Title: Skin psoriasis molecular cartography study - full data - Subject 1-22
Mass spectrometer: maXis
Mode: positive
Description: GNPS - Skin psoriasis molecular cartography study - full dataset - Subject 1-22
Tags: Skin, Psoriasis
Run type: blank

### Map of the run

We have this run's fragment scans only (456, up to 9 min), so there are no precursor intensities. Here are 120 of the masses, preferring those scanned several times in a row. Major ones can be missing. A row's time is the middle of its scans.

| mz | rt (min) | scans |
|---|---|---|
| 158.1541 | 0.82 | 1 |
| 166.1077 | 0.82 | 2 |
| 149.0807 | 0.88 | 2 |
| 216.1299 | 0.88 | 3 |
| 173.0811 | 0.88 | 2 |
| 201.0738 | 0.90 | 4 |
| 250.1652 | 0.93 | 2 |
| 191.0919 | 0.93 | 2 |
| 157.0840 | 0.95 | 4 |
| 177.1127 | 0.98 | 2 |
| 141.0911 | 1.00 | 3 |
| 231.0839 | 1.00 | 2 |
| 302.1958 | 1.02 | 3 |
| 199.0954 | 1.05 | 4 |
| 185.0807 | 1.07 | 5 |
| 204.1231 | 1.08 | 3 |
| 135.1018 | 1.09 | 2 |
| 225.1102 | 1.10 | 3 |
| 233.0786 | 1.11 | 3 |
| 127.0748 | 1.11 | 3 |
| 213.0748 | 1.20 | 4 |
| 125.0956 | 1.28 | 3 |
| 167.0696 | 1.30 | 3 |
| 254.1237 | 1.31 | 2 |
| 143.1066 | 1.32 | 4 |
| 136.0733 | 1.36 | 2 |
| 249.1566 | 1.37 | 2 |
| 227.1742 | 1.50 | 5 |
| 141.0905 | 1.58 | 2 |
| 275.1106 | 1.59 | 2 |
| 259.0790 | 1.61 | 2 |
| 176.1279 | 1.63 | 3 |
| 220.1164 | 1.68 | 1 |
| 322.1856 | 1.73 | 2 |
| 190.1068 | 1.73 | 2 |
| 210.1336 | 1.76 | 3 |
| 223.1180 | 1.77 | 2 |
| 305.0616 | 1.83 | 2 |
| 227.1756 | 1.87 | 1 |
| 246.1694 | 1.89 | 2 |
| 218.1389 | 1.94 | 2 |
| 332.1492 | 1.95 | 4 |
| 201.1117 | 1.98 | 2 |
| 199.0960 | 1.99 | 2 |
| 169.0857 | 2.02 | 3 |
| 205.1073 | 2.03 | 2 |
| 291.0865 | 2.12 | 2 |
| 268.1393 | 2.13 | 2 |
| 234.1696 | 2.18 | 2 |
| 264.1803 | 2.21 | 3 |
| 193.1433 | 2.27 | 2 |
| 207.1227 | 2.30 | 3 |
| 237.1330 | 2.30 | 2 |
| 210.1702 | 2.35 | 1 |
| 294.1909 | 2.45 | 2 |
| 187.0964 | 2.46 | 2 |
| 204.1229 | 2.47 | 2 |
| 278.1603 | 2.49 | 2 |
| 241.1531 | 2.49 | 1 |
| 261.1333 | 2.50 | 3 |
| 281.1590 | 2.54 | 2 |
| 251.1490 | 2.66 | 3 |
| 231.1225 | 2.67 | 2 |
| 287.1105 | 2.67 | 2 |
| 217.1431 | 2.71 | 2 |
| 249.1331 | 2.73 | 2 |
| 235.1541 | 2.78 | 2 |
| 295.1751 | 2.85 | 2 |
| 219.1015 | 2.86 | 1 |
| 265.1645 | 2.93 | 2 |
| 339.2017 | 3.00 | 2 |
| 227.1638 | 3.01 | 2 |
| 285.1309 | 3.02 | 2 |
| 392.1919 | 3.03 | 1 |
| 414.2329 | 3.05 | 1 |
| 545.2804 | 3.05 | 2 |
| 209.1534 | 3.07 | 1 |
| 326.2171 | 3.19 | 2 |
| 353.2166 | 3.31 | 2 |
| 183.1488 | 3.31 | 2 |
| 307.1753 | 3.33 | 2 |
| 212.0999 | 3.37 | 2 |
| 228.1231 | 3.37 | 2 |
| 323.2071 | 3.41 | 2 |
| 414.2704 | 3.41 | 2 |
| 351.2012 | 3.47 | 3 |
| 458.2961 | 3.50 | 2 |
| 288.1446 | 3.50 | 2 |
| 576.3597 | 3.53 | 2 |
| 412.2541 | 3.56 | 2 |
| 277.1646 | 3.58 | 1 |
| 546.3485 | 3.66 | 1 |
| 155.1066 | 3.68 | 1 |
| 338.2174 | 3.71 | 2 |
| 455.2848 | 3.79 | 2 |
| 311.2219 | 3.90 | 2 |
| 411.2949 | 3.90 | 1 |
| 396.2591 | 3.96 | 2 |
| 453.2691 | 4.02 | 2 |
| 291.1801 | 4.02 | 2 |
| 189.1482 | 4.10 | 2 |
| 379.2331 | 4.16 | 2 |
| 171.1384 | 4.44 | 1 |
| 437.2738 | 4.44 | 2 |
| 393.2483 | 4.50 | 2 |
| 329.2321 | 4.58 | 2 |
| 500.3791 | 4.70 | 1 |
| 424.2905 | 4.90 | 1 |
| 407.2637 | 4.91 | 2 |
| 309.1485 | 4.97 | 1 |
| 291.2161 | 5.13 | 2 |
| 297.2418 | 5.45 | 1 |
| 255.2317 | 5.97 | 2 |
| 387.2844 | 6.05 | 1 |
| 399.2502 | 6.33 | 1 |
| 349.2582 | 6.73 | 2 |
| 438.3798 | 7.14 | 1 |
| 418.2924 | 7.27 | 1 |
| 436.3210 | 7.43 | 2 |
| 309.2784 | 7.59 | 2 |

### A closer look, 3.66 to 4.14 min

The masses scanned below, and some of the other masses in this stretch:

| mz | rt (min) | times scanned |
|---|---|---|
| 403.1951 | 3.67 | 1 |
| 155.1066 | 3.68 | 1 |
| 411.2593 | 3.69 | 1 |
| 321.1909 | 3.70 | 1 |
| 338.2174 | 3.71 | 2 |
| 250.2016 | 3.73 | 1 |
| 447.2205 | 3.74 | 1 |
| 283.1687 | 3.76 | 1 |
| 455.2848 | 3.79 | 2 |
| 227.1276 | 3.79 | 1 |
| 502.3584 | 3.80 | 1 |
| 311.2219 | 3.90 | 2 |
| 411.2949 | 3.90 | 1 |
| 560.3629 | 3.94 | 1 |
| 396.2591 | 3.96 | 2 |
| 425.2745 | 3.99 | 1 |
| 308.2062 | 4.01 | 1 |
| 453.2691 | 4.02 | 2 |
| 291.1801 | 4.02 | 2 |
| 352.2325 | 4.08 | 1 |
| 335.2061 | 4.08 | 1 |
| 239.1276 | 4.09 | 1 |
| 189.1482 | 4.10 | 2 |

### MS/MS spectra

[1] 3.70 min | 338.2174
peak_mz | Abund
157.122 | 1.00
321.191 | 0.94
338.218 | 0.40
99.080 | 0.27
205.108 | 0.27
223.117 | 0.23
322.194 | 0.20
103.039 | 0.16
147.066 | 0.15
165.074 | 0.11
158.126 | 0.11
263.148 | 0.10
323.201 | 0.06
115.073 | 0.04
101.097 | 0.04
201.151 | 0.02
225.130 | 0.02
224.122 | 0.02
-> Ion C15H32NO7+, likely [M+NH4]+ of C15H28O7; structure open. (p = 0.99).
Peak formulas, by exact mass:
338.218 C15H32NO7+ precursor
321.191 C15H29O7+ (loss of NH3)
263.148 C12H23O6+ (loss of C3H9NO)
223.117 C9H19O6+
205.108 C9H17O5+
165.074 C6H13O5+
157.122 C9H17O2+
147.066 C6H11O4+
103.039 C4H7O3+
99.080 C6H11O+

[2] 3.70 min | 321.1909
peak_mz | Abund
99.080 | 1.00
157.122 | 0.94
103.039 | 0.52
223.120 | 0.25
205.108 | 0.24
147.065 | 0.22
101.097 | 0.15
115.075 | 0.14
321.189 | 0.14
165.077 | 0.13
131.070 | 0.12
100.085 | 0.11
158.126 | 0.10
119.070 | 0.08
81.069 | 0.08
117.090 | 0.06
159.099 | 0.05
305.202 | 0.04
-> Elutes with scan 1, and the two masses fit one molecule, C15H28O7, as [M+NH4]+ there and [M+H]+ here. That would make the ion C15H29O7+.
Peak formulas, by exact mass:
321.189 C15H29O7+ precursor
205.108 C9H17O5+
157.122 C9H17O2+
147.065 C6H11O4+
131.070 C6H11O3+
119.070 C5H11O3+
117.090 C6H13O2+
115.075 C6H11O2+
103.039 C4H7O3+
101.097 C6H13O+
99.080 C6H11O+
81.069 C6H9+

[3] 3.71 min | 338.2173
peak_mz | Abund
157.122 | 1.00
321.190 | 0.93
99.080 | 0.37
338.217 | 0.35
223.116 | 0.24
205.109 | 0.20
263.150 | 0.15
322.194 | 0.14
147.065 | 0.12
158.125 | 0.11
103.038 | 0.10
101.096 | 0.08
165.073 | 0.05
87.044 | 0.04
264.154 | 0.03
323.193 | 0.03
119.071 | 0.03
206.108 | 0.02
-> Ion formula C15H32NO7+; adduct and structure open. (p = 0.99).
Peak formulas, by exact mass:
321.190 C15H29O7+ (loss of NH3)
263.150 C12H23O6+ (loss of C3H9NO)
223.116 C9H19O6+
205.109 C12H15NO2+•
157.122 C9H17O2+
147.065 C6H11O4+
103.038 C4H7O3+
101.096 C6H13O+
99.080 C6H11O+
87.044 C4H7O2+

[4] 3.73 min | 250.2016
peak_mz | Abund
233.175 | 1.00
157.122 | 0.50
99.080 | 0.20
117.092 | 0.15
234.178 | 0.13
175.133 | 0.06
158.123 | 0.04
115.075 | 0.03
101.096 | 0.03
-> Ion C12H28NO4+, likely [M+NH4]+ of C12H24O4; structure open. (p = 0.97).
Peak formulas, by exact mass:
233.175 C12H25O4+ (loss of NH3)
175.133 C9H19O3+ (loss of C3H9NO)
157.122 C9H17O2+
117.092 C6H13O2+
99.080 C6H11O+

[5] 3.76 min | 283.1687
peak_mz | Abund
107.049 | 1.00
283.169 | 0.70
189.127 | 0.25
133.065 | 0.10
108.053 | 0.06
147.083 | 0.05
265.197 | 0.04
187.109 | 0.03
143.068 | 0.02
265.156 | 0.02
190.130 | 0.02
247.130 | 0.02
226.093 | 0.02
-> Ion C19H23O2+, likely [M+H]+ of C19H22O2; structure open. This scan alone may not settle the call. (p = 0.71).
Peak formulas, by exact mass:
283.169 C19H23O2+ precursor
189.127 C13H17O+ (loss of C6H6O)
133.065 C9H9O+
107.049 C7H7O+

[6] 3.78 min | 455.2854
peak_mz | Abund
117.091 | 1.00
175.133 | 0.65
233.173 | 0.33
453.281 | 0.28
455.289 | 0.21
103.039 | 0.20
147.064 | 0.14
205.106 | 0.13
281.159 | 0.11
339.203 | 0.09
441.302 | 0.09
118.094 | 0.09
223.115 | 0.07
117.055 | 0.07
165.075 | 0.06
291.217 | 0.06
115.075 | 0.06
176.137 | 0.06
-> Ion C21H43O10+, likely [M+H]+ of C21H42O10; structure open. (p = 0.98).
Peak formulas, by exact mass:
455.289 C21H43O10+ precursor
339.203 C15H31O8+
291.217 C15H31O5+
281.159 C12H25O7+
233.173 C12H25O4+
205.106 C9H17O5+
175.133 C9H19O3+
165.075 C6H13O5+
147.064 C6H11O4+
117.091 C6H13O2+
117.055 C5H9O3+
115.075 C6H11O2+
103.039 C4H7O3+

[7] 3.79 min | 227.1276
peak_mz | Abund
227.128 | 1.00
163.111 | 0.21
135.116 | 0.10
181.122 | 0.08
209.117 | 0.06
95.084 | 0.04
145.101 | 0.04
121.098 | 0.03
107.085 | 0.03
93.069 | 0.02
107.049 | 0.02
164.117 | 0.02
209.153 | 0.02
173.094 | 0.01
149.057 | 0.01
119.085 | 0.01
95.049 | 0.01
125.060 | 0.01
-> Ion formula C12H19O4+; adduct and structure open. (p = 1.00).
Peak formulas, by exact mass:
227.128 C12H19O4+ precursor
209.117 C12H17O3+ (loss of H2O)
181.122 C11H17O2+ (loss of CH2O2)
163.111 C11H15O+ (loss of CH2O2 + H2O)
145.101 C11H13+
135.116 C10H15+ (loss of C2H4O4)
125.060 C7H9O2+
119.085 C9H11+
107.085 C8H11+
107.049 C7H7O+
95.084 C7H11+
95.049 C6H7O+
93.069 C7H9+

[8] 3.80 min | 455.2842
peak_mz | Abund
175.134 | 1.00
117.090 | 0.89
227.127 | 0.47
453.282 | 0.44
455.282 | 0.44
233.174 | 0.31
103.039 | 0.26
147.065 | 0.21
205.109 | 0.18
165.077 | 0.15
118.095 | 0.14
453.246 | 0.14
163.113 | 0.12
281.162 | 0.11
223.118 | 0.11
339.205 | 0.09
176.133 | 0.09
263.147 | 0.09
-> Ion C21H43O10+, likely [M+H]+ of C21H42O10; structure open. (p = 0.94).
Peak formulas, by exact mass:
455.282 C21H43O10+ precursor
263.147 C12H23O6+
233.174 C12H25O4+
227.127 C12H19O4+
223.118 C9H19O6+
175.134 C9H19O3+
147.065 C6H11O4+
117.090 C6H13O2+
103.039 C4H7O3+

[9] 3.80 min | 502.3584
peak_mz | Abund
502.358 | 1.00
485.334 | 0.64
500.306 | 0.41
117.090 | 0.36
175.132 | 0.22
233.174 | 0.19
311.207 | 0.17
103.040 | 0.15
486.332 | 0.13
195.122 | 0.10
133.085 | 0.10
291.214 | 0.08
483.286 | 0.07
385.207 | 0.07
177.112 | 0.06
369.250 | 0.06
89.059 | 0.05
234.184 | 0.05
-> Losses from the precursor: NH3 to 485.334. Fragments with one fitting formula: 103.040 C4H7O3+, 89.059 C4H9O2+.

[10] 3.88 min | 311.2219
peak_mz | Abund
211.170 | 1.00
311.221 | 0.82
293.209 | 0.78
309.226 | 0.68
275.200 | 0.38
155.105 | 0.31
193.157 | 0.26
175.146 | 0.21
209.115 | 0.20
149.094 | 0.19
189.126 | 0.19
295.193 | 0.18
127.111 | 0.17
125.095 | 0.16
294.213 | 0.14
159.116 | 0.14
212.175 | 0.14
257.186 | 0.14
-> Ion formula C18H31O4+; adduct and structure open. (p = 0.96).
Peak formulas, by exact mass:
311.221 C18H31O4+ precursor
293.209 C18H29O3+ (loss of H2O)
275.200 C18H27O2+ (loss of 2 H2O)
211.170 C13H23O2+
209.115 C12H17O3+
193.157 C13H21O+
159.116 C12H15+
127.111 C8H15O+
125.095 C8H13O+

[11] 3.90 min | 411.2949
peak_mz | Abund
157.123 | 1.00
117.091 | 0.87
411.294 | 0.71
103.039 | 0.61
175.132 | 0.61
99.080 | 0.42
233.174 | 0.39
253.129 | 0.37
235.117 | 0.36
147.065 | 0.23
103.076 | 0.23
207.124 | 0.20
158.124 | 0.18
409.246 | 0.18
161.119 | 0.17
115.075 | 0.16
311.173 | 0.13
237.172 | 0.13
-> Ion C20H43O8+, likely [M+H]+ of C20H42O8; structure open. (p = 0.89).
Peak formulas, by exact mass:
411.294 C20H43O8+ precursor
253.129 C10H21O7+
233.174 C12H25O4+
175.132 C9H19O3+
157.123 C9H17O2+
147.065 C6H11O4+
117.091 C6H13O2+
115.075 C6H11O2+
103.076 C5H11O2+
103.039 C4H7O3+
99.080 C6H11O+

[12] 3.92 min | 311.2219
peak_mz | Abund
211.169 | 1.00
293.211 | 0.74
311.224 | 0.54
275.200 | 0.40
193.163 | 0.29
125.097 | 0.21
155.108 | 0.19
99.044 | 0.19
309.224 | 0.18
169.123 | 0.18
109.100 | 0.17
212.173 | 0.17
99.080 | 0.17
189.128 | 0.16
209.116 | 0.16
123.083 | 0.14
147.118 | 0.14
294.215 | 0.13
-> Ion formula C18H31O4+; adduct and structure open. (p = 0.99).
Peak formulas, by exact mass:
311.224 C18H31O4+ precursor
293.211 C18H29O3+ (loss of H2O)
275.200 C18H27O2+ (loss of 2 H2O)
211.169 C13H23O2+
209.116 C12H17O3+
169.123 C10H17O2+
155.108 C9H15O2+
125.097 C8H13O+
109.100 C8H13+
99.080 C6H11O+
99.044 C5H7O2+

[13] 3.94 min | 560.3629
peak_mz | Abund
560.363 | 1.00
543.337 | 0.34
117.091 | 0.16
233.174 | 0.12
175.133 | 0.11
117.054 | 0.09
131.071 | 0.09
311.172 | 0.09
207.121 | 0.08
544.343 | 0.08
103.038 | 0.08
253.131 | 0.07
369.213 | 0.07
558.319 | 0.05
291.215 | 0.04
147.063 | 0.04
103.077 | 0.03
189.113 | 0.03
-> Ion formula C25H54NO12+; adduct and structure open. (p = 0.97).
Peak formulas, by exact mass:
560.363 C25H54NO12+ precursor
543.337 C25H51O12+ (loss of NH3)
369.213 C16H33O9+
311.172 C13H27O8+
291.215 C15H31O5+
253.131 C13H19NO4+•
233.174 C12H25O4+
207.121 C9H19O5+
189.113 C9H17O4+
175.133 C9H19O3+
131.071 C6H11O3+
117.091 C6H13O2+
117.054 C5H9O3+
103.038 C4H7O3+

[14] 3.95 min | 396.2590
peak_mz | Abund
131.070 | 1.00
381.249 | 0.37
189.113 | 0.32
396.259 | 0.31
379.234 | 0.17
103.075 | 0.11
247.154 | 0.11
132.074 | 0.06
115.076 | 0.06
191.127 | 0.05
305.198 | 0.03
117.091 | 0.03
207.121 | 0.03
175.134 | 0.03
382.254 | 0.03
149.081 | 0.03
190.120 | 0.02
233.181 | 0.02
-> Ion C18H38NO8+, likely [M+NH4]+ of C18H34O8; structure open. (p = 0.95).
Peak formulas, by exact mass:
396.259 C18H38NO8+ precursor
379.234 C18H35O8+ (loss of NH3)
247.154 C12H23O5+
191.127 C9H19O4+
189.113 C9H17O4+
131.070 C6H11O3+
115.076 C6H11O2+
103.075 C5H11O2+

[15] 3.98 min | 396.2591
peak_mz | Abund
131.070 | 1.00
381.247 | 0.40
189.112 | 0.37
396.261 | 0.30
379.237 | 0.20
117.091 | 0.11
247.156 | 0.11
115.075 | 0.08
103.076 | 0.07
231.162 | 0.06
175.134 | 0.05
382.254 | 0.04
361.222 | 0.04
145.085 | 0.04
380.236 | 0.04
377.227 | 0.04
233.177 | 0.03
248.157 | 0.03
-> Ion C18H38NO8+, likely [M+NH4]+ of C18H34O8; structure open. (p = 0.93).
Peak formulas, by exact mass:
396.261 C18H38NO8+ precursor
361.222 C18H33O7+ (loss of H2O + NH3)
247.156 C15H21NO2+•
189.112 C9H17O4+
145.085 C7H13O3+
131.070 C6H11O3+
117.091 C6H13O2+
115.075 C6H11O2+
103.076 C5H11O2+

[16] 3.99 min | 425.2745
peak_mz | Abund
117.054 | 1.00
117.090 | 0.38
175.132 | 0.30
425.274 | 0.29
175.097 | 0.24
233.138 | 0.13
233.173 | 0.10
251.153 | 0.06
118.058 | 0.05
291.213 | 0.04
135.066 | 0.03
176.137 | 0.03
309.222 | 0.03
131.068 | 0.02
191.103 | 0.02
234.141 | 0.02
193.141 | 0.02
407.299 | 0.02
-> Ion C20H41O9+, likely [M+H]+ of C20H40O9; structure open. (p = 0.95).
Structure candidates for C20H40O9 [M+H]+, most likely first:
CC(O)COC(C)COC(C)COC(C)COC(C)COC(C)COCC(=O)O (in silico) (0.14)
CC(CO)OCC(C)OCC(C)OCC(C)OCC(C)OCC(C)OCC(=O)O (in silico) (0.03)
something else (0.83)
Peak formulas, by exact mass:
425.274 C20H41O9+ precursor
233.173 C12H25O4+
233.138 C11H21O5+
175.132 C9H19O3+
175.097 C8H15O4+
117.090 C6H13O2+
117.054 C5H9O3+

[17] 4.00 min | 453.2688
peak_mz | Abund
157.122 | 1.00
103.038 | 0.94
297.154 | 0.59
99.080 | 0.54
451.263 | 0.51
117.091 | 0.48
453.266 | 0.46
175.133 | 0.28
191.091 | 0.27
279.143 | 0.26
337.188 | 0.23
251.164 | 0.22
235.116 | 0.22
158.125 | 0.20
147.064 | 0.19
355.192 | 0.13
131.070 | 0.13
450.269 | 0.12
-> Ion formula C21H41O10+; adduct and structure open. (p = 0.97).
Peak formulas, by exact mass:
337.188 C15H29O8+
297.154 C12H25O8+
279.143 C12H23O7+
235.116 C10H19O6+
191.091 C8H15O5+
175.133 C9H19O3+
157.122 C9H17O2+
147.064 C6H11O4+
131.070 C6H11O3+
117.091 C6H13O2+
103.038 C4H7O3+
99.080 C6H11O+

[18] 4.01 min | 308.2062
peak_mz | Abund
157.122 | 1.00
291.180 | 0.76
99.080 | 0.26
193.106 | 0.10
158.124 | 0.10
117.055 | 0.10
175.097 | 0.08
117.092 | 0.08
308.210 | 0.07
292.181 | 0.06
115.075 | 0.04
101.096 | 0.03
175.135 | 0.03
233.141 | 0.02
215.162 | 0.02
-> Ion C14H30NO6+, likely [M+NH4]+ of C14H26O6; structure open. (p = 0.97).
Peak formulas, by exact mass:
308.210 C14H30NO6+ precursor
291.180 C14H27O6+ (loss of NH3)
193.106 C8H17O5+
175.097 C8H15O4+
157.122 C9H17O2+
117.055 C5H9O3+
115.075 C6H11O2+
99.080 C6H11O+

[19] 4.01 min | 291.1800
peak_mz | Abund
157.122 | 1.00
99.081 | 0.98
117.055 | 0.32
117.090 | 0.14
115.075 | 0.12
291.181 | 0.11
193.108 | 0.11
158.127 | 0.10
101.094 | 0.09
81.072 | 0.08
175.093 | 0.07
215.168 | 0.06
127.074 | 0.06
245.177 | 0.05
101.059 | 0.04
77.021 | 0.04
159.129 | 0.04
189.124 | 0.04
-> Elutes with scan 18, and the two masses fit one molecule, C14H26O6, as [M+NH4]+ there and [M+H]+ here. That would make the ion C14H27O6+.
Peak formulas, by exact mass:
291.181 C14H27O6+ precursor
193.108 C8H17O5+ (loss of C6H10O)
157.122 C9H17O2+
127.074 C7H11O2+
117.090 C6H13O2+
117.055 C5H9O3+
115.075 C6H11O2+
101.059 C5H9O2+
99.081 C6H11O+

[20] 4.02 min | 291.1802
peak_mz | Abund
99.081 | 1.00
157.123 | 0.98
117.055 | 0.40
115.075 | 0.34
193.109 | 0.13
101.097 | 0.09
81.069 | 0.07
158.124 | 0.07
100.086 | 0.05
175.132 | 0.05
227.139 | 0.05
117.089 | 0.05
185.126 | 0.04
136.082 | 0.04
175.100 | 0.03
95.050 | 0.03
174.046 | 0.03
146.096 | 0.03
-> Comes out with scan 18, and together they fit one molecule, C14H26O6, as [M+NH4]+ there and [M+H]+ here. That would make the ion C14H27O6+.
Peak formulas, by exact mass:
175.132 C9H19O3+
157.123 C9H17O2+
117.055 C5H9O3+
115.075 C6H11O2+
101.097 C6H13O+
99.081 C6H11O+
81.069 C6H9+

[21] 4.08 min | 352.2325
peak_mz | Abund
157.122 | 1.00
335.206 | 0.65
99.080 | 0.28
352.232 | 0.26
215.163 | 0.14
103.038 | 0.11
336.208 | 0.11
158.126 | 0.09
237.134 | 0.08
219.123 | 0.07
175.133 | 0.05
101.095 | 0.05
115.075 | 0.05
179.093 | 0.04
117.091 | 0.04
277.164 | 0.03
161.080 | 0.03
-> Ion C16H34NO7+, likely [M+NH4]+ of C16H30O7; structure open. (p = 0.98).
Peak formulas, by exact mass:
352.232 C16H34NO7+ precursor
335.206 C16H31O7+ (loss of NH3)
237.134 C10H21O6+
219.123 C10H19O5+
215.163 C12H23O3+
175.133 C9H19O3+
157.122 C9H17O2+
115.075 C6H11O2+
103.038 C4H7O3+
101.095 C6H13O+
99.080 C6H11O+

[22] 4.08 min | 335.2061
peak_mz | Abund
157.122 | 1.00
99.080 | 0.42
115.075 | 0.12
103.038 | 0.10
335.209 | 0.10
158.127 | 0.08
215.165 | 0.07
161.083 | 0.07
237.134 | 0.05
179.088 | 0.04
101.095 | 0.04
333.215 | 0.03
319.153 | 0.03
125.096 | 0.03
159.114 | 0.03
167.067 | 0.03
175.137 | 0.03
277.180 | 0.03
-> Elutes with scan 21, and the two masses fit one molecule, C16H30O7, as [M+NH4]+ there and [M+H]+ here. That would make the ion C16H31O7+.
Peak formulas, by exact mass:
335.209 C16H31O7+ precursor
237.134 C10H21O6+ (loss of C6H10O)
215.165 C12H23O3+
157.122 C9H17O2+
115.075 C6H11O2+
103.038 C4H7O3+
101.095 C6H13O+
99.080 C6H11O+

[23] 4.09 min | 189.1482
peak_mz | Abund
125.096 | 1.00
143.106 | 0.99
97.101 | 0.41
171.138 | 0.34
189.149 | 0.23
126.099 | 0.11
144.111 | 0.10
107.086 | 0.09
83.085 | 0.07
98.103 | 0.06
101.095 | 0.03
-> Ion C10H21O3+, likely [M+H]+ of C10H20O3; structure open. (p = 0.99). Likely class: Fatty Acyls.
Structure candidates for C10H20O3 [M+H]+, most likely first:
ethyl 8-hydroxyoctanoate, CCOC(=O)CCCCCCCO (0.44)
r-ethyl-3-hydroxyoctanoate, CCCCCC(O)CC(=O)OCC (0.03)
something else (0.53)
Peak formulas, by exact mass:
189.149 C10H21O3+ precursor
171.138 C10H19O2+ (loss of H2O)
143.106 C8H15O2+ (loss of C2H6O)
125.096 C8H13O+
107.086 C8H11+
97.101 C7H13+ (loss of C3H8O3)
83.085 C6H11+

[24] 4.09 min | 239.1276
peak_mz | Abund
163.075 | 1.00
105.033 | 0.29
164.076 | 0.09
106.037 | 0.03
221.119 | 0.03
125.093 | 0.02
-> Ion C13H19O4+, likely [M+H]+ of C13H18O4; structure open. (p = 0.99). Likely class: Benzene and substituted derivatives.
Peak formulas, by exact mass:
163.075 C10H11O2+ (loss of C3H8O2)
105.033 C7H5O+

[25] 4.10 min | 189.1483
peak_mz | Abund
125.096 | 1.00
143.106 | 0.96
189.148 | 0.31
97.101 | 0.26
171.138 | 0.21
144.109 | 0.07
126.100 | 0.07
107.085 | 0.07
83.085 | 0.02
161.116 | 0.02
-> Ion C10H21O3+, likely [M+H]+ of C10H20O3; structure open. (p = 0.99). Likely class: Fatty Acyls.
Structure candidates for C10H20O3 [M+H]+, most likely first:
ethyl 8-hydroxyoctanoate, CCOC(=O)CCCCCCCO (0.44)
r-ethyl-3-hydroxyoctanoate, CCCCCC(O)CC(=O)OCC (0.03)
something else (0.53)
Peak formulas, by exact mass:
189.148 C10H21O3+ precursor
171.138 C10H19O2+ (loss of H2O)
143.106 C8H15O2+ (loss of C2H6O)
125.096 C8H13O+
107.085 C8H11+
97.101 C7H13+ (loss of C3H8O3)

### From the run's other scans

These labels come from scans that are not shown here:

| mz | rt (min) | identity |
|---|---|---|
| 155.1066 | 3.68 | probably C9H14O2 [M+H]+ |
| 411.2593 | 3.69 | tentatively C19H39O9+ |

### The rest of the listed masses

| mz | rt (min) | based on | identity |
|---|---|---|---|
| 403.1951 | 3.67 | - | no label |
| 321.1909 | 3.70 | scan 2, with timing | probably [M+H]+ of the molecule that gives 338.2174 (C15H28O7) |
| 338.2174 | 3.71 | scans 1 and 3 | probably C15H28O7 [M+NH4]+ |
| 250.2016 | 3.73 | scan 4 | probably C12H24O4 [M+NH4]+ |
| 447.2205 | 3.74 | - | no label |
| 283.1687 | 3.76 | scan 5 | probably C19H22O2 [M+H]+ |
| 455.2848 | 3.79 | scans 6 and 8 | probably C21H42O10 [M+H]+ |
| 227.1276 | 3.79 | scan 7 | C12H19O4+ |
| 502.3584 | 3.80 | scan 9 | no label |
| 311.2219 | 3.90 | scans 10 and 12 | C18H31O4+ |
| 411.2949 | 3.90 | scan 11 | probably C20H42O8 [M+H]+ |
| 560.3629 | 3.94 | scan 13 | C25H54NO12+ |
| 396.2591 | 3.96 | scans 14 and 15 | probably C18H34O8 [M+NH4]+ |
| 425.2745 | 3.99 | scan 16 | probably C20H40O9 [M+H]+ |
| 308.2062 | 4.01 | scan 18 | probably C14H26O6 [M+NH4]+ |
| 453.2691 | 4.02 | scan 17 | C21H41O10+ |
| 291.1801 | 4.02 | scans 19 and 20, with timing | probably [M+H]+ of the molecule that gives 308.2062 (C14H26O6) |
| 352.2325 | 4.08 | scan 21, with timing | probably [M+NH4]+ of the molecule that gives 335.2061 (C16H30O7) |
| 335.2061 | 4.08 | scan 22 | probably C16H30O7 [M+H]+ |
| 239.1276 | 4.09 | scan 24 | probably C13H18O4 [M+H]+ |
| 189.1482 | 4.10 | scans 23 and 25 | probably C10H20O3 [M+H]+ |

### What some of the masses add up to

- At 3.71 min, 2 masses probably come from one molecule, C15H28O7: 338.2174 [M+NH4]+ and 321.1909 [M+H]+.
- At 4.01 min, 2 masses probably come from one molecule, C14H26O6: 308.2062 [M+NH4]+ and 291.1801 [M+H]+.
- At 4.08 min, 2 masses probably come from one molecule, C16H30O7: 335.2061 [M+H]+ and 352.2325 [M+NH4]+.